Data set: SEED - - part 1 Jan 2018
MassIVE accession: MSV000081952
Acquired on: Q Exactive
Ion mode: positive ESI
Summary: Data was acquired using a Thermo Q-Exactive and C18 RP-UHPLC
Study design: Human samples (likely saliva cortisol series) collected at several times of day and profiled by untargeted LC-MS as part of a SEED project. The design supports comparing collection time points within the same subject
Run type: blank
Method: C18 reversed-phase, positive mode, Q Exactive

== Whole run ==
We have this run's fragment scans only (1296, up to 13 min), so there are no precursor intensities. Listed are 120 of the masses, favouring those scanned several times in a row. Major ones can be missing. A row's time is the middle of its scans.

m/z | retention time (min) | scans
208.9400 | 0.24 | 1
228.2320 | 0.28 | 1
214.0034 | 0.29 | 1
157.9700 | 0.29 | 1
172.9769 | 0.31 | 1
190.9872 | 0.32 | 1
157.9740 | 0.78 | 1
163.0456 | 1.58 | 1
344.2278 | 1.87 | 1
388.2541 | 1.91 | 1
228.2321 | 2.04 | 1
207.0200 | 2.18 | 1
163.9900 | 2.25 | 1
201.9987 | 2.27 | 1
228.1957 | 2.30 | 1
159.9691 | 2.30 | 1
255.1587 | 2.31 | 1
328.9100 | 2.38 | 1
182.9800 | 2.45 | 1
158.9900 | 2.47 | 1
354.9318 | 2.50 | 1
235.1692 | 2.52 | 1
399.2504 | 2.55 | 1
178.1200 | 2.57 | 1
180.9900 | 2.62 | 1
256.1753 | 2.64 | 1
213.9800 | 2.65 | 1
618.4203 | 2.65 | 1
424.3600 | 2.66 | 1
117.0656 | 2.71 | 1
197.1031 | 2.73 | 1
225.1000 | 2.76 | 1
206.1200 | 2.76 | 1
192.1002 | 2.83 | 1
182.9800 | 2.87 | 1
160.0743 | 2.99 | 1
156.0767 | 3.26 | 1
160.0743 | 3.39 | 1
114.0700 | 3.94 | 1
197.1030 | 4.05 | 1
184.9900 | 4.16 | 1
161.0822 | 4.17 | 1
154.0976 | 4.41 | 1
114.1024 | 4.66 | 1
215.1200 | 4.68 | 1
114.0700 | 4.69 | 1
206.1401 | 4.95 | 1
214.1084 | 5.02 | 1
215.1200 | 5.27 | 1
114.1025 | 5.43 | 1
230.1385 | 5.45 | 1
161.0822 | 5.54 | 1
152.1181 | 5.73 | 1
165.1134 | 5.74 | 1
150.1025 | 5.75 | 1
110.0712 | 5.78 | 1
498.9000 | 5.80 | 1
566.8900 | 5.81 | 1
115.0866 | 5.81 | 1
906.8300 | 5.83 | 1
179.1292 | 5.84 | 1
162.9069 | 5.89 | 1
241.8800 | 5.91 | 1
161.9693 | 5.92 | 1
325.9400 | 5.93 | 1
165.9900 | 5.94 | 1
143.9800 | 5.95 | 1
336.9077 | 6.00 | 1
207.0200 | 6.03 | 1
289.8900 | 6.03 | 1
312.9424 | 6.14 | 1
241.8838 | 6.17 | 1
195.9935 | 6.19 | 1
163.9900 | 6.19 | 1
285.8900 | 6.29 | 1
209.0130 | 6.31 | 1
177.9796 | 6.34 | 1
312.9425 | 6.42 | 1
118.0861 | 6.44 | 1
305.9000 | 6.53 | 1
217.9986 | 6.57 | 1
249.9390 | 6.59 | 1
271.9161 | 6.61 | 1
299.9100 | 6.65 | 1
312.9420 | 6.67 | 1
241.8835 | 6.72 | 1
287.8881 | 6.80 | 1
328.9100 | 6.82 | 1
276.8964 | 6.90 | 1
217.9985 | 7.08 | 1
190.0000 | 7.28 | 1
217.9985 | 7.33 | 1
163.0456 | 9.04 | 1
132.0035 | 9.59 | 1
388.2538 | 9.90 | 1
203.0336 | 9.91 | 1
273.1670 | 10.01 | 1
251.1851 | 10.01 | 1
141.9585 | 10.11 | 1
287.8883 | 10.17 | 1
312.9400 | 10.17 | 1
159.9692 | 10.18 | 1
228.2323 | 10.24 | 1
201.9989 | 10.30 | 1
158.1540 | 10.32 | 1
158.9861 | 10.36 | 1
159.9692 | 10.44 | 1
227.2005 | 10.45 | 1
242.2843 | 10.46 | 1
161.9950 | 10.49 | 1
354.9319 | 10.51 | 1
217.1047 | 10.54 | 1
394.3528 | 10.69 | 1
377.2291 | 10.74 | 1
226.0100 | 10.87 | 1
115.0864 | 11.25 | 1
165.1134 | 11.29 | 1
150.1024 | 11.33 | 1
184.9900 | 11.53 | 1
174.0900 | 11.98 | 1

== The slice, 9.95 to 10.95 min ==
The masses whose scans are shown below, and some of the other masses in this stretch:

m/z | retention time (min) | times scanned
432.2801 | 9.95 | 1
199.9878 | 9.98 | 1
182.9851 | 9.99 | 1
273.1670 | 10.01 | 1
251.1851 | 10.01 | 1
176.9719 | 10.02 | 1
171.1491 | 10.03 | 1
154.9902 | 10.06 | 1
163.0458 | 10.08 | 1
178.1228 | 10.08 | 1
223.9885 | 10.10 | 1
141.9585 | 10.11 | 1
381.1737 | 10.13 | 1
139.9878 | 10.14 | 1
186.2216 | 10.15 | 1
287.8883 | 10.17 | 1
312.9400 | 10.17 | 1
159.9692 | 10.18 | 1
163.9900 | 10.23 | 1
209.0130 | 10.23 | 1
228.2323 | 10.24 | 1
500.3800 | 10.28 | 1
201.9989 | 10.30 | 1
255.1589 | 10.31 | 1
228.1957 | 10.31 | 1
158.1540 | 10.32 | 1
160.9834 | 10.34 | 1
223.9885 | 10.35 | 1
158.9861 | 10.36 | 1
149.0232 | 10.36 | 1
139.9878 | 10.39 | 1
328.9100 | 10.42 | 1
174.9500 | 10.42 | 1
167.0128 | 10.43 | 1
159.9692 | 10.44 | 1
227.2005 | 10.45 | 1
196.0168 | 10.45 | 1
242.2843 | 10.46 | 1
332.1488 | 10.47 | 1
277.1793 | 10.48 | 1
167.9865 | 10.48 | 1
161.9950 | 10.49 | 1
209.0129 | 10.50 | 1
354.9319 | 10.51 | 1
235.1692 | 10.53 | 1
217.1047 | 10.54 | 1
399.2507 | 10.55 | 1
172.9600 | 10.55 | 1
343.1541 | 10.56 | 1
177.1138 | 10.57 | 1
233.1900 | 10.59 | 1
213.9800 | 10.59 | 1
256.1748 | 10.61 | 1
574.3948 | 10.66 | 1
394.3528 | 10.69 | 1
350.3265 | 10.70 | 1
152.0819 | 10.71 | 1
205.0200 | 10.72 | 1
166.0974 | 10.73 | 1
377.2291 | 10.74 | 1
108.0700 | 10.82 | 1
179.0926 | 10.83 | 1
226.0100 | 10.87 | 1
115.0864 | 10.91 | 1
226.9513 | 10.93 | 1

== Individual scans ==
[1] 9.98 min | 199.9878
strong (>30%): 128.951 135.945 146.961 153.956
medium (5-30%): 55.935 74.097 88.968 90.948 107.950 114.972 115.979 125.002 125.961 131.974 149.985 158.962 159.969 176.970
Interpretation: Reads as inorganic or metal-containing ion.

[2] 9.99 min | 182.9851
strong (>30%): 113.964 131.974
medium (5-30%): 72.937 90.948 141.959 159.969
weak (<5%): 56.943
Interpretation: Reads as inorganic or metal-containing ion.

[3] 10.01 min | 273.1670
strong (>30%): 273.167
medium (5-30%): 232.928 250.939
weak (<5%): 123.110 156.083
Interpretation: Ion formula C12H26NaO5+; adduct and structure open. Another ion of the same compound would help confirm this.

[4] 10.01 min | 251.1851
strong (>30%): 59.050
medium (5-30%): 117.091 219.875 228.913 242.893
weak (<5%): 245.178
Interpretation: Tentatively Tetrapropylene glycol, CC(O)COC(C)COC(C)COC(C)CO or a related isomer (C12H26O5, [M+H]+).
Ranked candidates for C12H26O5 [M+H]+: Tetrapropylene glycol, CC(O)COC(C)COC(C)COC(C)CO (0.48); CC(O)COCC(C)OC(C)COCC(C)O (0.07); 1-[2-[2-(2-hydroxypropoxy)propoxy]propoxy]propan-2-ol, CC(O)COCC(C)OCC(C)OCC(C)O (0.06); 3-[3-[3-(3-hydroxypropoxy)propoxy]propoxy]propan-1-ol, OCCCOCCCOCCCOCCCO (0.04); not listed (0.35)
Annotated peaks: 117.091 C6H13O2+; 59.050 C3H7O+

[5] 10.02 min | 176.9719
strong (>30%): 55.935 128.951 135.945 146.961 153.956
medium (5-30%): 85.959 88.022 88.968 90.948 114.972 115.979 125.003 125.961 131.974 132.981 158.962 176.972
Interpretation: Reads as inorganic or metal-containing ion.

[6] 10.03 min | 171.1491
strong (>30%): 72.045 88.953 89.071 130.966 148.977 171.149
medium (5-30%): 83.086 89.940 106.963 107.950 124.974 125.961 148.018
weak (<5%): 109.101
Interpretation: Best ion formula, uncertain: C9H19N2O+.

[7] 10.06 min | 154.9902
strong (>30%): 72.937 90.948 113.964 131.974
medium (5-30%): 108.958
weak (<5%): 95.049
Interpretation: Reads as inorganic or metal-containing ion.

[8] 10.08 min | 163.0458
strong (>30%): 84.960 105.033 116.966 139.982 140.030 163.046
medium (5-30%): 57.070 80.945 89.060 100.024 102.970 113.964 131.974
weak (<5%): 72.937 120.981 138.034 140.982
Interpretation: Fragments with one fitting formula: 89.060 C4H9O2+. Formula: undetermined. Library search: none.

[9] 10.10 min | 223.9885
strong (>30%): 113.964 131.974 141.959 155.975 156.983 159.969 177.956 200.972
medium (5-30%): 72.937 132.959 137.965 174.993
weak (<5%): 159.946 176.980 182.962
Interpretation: Reads as inorganic or metal-containing ion.

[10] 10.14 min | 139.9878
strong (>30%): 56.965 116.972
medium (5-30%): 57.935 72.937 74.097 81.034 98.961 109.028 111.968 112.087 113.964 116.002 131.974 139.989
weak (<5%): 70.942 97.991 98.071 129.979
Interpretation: Reads as inorganic or metal-containing ion. A better scan would help confirm this.

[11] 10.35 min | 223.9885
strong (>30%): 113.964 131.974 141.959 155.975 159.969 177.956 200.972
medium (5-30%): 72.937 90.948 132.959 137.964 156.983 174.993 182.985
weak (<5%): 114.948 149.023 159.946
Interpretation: Reads as inorganic or metal-containing ion.

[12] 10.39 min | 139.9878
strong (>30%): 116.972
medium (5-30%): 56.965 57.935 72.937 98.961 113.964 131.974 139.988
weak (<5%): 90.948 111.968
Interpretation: Reads as inorganic or metal-containing ion.

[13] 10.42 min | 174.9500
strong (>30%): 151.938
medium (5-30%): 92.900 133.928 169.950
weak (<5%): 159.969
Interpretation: Reads as inorganic or metal-containing ion.

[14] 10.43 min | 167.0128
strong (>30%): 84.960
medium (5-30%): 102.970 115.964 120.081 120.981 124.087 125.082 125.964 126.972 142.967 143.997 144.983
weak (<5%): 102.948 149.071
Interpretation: Reads as inorganic or metal-containing ion.

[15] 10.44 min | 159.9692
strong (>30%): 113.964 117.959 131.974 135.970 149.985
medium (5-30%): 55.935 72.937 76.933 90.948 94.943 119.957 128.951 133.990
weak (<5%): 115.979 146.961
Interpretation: Reads as inorganic or metal-containing ion.

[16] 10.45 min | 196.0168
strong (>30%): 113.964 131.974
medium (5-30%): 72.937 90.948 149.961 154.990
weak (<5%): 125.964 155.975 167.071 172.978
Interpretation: Reads as inorganic or metal-containing ion.

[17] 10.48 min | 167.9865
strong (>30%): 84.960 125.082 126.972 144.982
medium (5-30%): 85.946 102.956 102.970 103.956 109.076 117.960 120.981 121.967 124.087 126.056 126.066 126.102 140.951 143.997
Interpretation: Reads as inorganic or metal-containing ion.

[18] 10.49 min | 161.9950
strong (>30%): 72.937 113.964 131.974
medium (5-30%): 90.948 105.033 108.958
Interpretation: Reads as inorganic or metal-containing ion.

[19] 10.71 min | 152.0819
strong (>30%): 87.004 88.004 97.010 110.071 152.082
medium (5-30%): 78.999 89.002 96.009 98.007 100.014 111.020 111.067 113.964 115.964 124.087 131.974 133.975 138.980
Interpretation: Best ion formula, uncertain: C7H10N3O+. Much of the strong signal is not assigned to this ion.

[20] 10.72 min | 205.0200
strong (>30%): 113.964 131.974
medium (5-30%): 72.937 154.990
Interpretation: Reads as inorganic or metal-containing ion.

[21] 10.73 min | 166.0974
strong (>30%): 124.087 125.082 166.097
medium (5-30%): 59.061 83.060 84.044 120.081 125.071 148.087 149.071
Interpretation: C8H12N3O+; most likely C8H11N3O as [M+H]+. No structure assigned.
Ranked candidates for C8H11N3O [M+H]+: N-(2,5-dimethylpyrimidin-4-yl)acetamide, CC(=O)Nc1nc(C)ncc1C (in silico) (0.09); CC(=O)Nc1cnc(C)nc1C (in silico) (0.04); CC(=O)Nc1nc(C)cnc1C (in silico) (0.04); not listed (0.83)
Annotated peaks: 166.097 C8H12N3O+ precursor; 149.071 C8H9N2O+ (NH3 lost); 148.087 C8H10N3+ (H2O lost); 125.071 C6H9N2O+ (C2H3N lost); 124.087 C6H10N3+ (C2H2O lost); 84.044 C4H6NO+ (C4H6N2 lost); 83.060 C4H7N2+ (C4H5NO lost); 59.061 C2H7N2+

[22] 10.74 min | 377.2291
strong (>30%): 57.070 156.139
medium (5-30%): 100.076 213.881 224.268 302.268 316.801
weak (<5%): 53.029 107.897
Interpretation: Fragments with one fitting formula: 156.139 C9H18NO+, 57.070 C4H9+. Formula: undetermined. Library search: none.

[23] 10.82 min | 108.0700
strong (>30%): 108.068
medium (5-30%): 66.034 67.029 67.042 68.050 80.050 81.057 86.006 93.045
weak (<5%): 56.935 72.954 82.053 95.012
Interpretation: Fragments with one fitting formula: 93.045 C5H5N2+, 80.050 C5H6N+, 68.050 C4H6N+, 67.029 C3H3N2+, 66.034 C4H4N+. Formula: undetermined. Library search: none.

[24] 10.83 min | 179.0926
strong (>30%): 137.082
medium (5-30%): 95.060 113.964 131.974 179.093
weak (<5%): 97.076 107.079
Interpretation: C8H11N4O+; most likely C8H10N4O as [M+H]+. No structure assigned.
Ranked candidates for C8H10N4O [M+H]+: CC(=O)Nc1c(C#N)c(C)nn1C (in silico) (0.19); not listed (0.81)
Annotated peaks: 179.093 C8H11N4O+ precursor; 137.082 C6H9N4+ (C2H2O lost); 97.076 C5H9N2+ (C3H2N2O lost); 95.060 C5H7N2+ (C3H4N2O lost)

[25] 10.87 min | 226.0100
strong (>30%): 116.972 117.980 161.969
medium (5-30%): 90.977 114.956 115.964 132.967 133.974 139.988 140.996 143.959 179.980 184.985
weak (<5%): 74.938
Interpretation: Reads as inorganic or metal-containing ion.

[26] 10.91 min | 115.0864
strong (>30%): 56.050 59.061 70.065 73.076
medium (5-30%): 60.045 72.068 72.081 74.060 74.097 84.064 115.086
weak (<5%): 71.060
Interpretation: C5H11N2O+; most likely C5H10N2O as [M+H]+. No structure assigned.
Annotated peaks: 115.086 C5H11N2O+ precursor; 74.060 C3H8NO+ (C2H3N lost); 73.076 C3H9N2+ (C2H2O lost); 72.081 C4H10N+ (HNCO lost); 71.060 C3H7N2+ (C2H4O lost); 70.065 C4H8N+ (CH3NO lost); 60.045 C2H6NO+ (C3H5N lost); 59.061 C2H7N2+ (C3H4O lost); 56.050 C3H6N+ (C2H5NO lost)

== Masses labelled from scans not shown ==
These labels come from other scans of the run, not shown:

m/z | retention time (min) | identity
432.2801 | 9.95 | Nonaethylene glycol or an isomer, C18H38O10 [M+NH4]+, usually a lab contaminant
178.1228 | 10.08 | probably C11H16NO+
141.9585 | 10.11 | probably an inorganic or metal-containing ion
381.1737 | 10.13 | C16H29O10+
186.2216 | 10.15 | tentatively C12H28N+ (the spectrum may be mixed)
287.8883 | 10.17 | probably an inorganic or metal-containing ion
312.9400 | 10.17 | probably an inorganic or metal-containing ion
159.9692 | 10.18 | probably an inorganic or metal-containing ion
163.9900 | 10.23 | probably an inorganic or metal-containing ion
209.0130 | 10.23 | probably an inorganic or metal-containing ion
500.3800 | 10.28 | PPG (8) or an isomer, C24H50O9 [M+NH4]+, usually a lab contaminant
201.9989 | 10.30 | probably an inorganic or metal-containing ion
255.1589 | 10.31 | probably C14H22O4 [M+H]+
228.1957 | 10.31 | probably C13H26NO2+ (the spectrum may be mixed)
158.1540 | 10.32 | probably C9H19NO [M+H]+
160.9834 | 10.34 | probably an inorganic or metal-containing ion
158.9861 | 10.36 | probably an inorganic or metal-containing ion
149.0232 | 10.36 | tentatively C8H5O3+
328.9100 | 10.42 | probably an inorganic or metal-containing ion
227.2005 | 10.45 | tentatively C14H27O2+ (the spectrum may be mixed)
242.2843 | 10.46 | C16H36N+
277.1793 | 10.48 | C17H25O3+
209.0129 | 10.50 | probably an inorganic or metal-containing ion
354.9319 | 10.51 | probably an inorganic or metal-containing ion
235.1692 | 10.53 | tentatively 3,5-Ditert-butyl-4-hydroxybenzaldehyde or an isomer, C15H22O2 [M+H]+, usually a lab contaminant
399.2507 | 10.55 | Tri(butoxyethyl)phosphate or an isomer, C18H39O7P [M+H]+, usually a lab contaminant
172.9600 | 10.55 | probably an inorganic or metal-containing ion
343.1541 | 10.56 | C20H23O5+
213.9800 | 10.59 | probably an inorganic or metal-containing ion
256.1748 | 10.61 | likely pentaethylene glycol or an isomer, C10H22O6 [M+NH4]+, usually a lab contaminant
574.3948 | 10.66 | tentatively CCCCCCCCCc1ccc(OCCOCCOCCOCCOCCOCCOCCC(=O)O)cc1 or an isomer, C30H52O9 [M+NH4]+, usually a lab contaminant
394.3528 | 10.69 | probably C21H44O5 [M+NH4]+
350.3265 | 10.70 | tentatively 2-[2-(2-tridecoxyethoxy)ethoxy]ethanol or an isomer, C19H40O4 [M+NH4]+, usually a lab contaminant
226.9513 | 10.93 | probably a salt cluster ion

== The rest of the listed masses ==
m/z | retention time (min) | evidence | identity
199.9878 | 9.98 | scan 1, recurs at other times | probably an inorganic or metal-containing ion (perhaps background, or a peak's tail)
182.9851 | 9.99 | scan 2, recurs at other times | probably an inorganic or metal-containing ion (perhaps background, or a peak's tail)
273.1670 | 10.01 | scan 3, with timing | probably [M+Na]+ of the molecule that gives 251.1851 (tentatively Tetrapropylene glycol or an isomer), usually a lab contaminant
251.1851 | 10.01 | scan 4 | tentatively Tetrapropylene glycol or an isomer, C12H26O5 [M+H]+, usually a lab contaminant
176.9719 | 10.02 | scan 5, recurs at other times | probably an inorganic or metal-containing ion (perhaps background, or a peak's tail)
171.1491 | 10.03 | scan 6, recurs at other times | tentatively C9H19N2O+ (perhaps background, or a peak's tail)
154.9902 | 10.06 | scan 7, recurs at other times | probably an inorganic or metal-containing ion (perhaps background, or a peak's tail)
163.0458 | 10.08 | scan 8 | unknown
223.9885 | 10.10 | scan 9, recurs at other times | probably an inorganic or metal-containing ion (perhaps background, or a peak's tail)
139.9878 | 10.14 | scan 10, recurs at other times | probably an inorganic or metal-containing ion (perhaps background, or a peak's tail)
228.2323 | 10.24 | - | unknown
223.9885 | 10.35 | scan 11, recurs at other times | probably an inorganic or metal-containing ion (perhaps background, or a peak's tail)
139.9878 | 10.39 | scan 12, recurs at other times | probably an inorganic or metal-containing ion (perhaps background, or a peak's tail)
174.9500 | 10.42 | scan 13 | probably an inorganic or metal-containing ion
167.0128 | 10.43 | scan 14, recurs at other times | probably an inorganic or metal-containing ion (perhaps background, or a peak's tail)
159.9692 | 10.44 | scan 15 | probably an inorganic or metal-containing ion
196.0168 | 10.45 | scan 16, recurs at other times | probably an inorganic or metal-containing ion (perhaps background, or a peak's tail)
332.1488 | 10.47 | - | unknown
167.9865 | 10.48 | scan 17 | probably an inorganic or metal-containing ion
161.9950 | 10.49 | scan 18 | probably an inorganic or metal-containing ion
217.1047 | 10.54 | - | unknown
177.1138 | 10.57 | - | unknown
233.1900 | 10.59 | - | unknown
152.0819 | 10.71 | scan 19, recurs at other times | tentatively C7H10N3O+ (the spectrum may be mixed) (perhaps background, or a peak's tail)
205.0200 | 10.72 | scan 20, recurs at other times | probably an inorganic or metal-containing ion (perhaps background, or a peak's tail)
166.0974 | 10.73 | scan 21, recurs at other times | probably C8H11N3O [M+H]+ (perhaps background, or a peak's tail)
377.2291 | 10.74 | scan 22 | unknown
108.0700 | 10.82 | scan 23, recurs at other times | unknown (perhaps background, or a peak's tail)
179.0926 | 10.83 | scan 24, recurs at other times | probably C8H10N4O [M+H]+ (perhaps background, or a peak's tail)
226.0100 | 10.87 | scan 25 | probably an inorganic or metal-containing ion
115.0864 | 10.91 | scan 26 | probably C5H10N2O [M+H]+

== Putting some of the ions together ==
- At 10.01 min, 2 masses probably come from one molecule, tentatively Tetrapropylene glycol or an isomer (C12H26O5), usually a lab contaminant: 251.1851 [M+H]+ and 273.1670 [M+Na]+.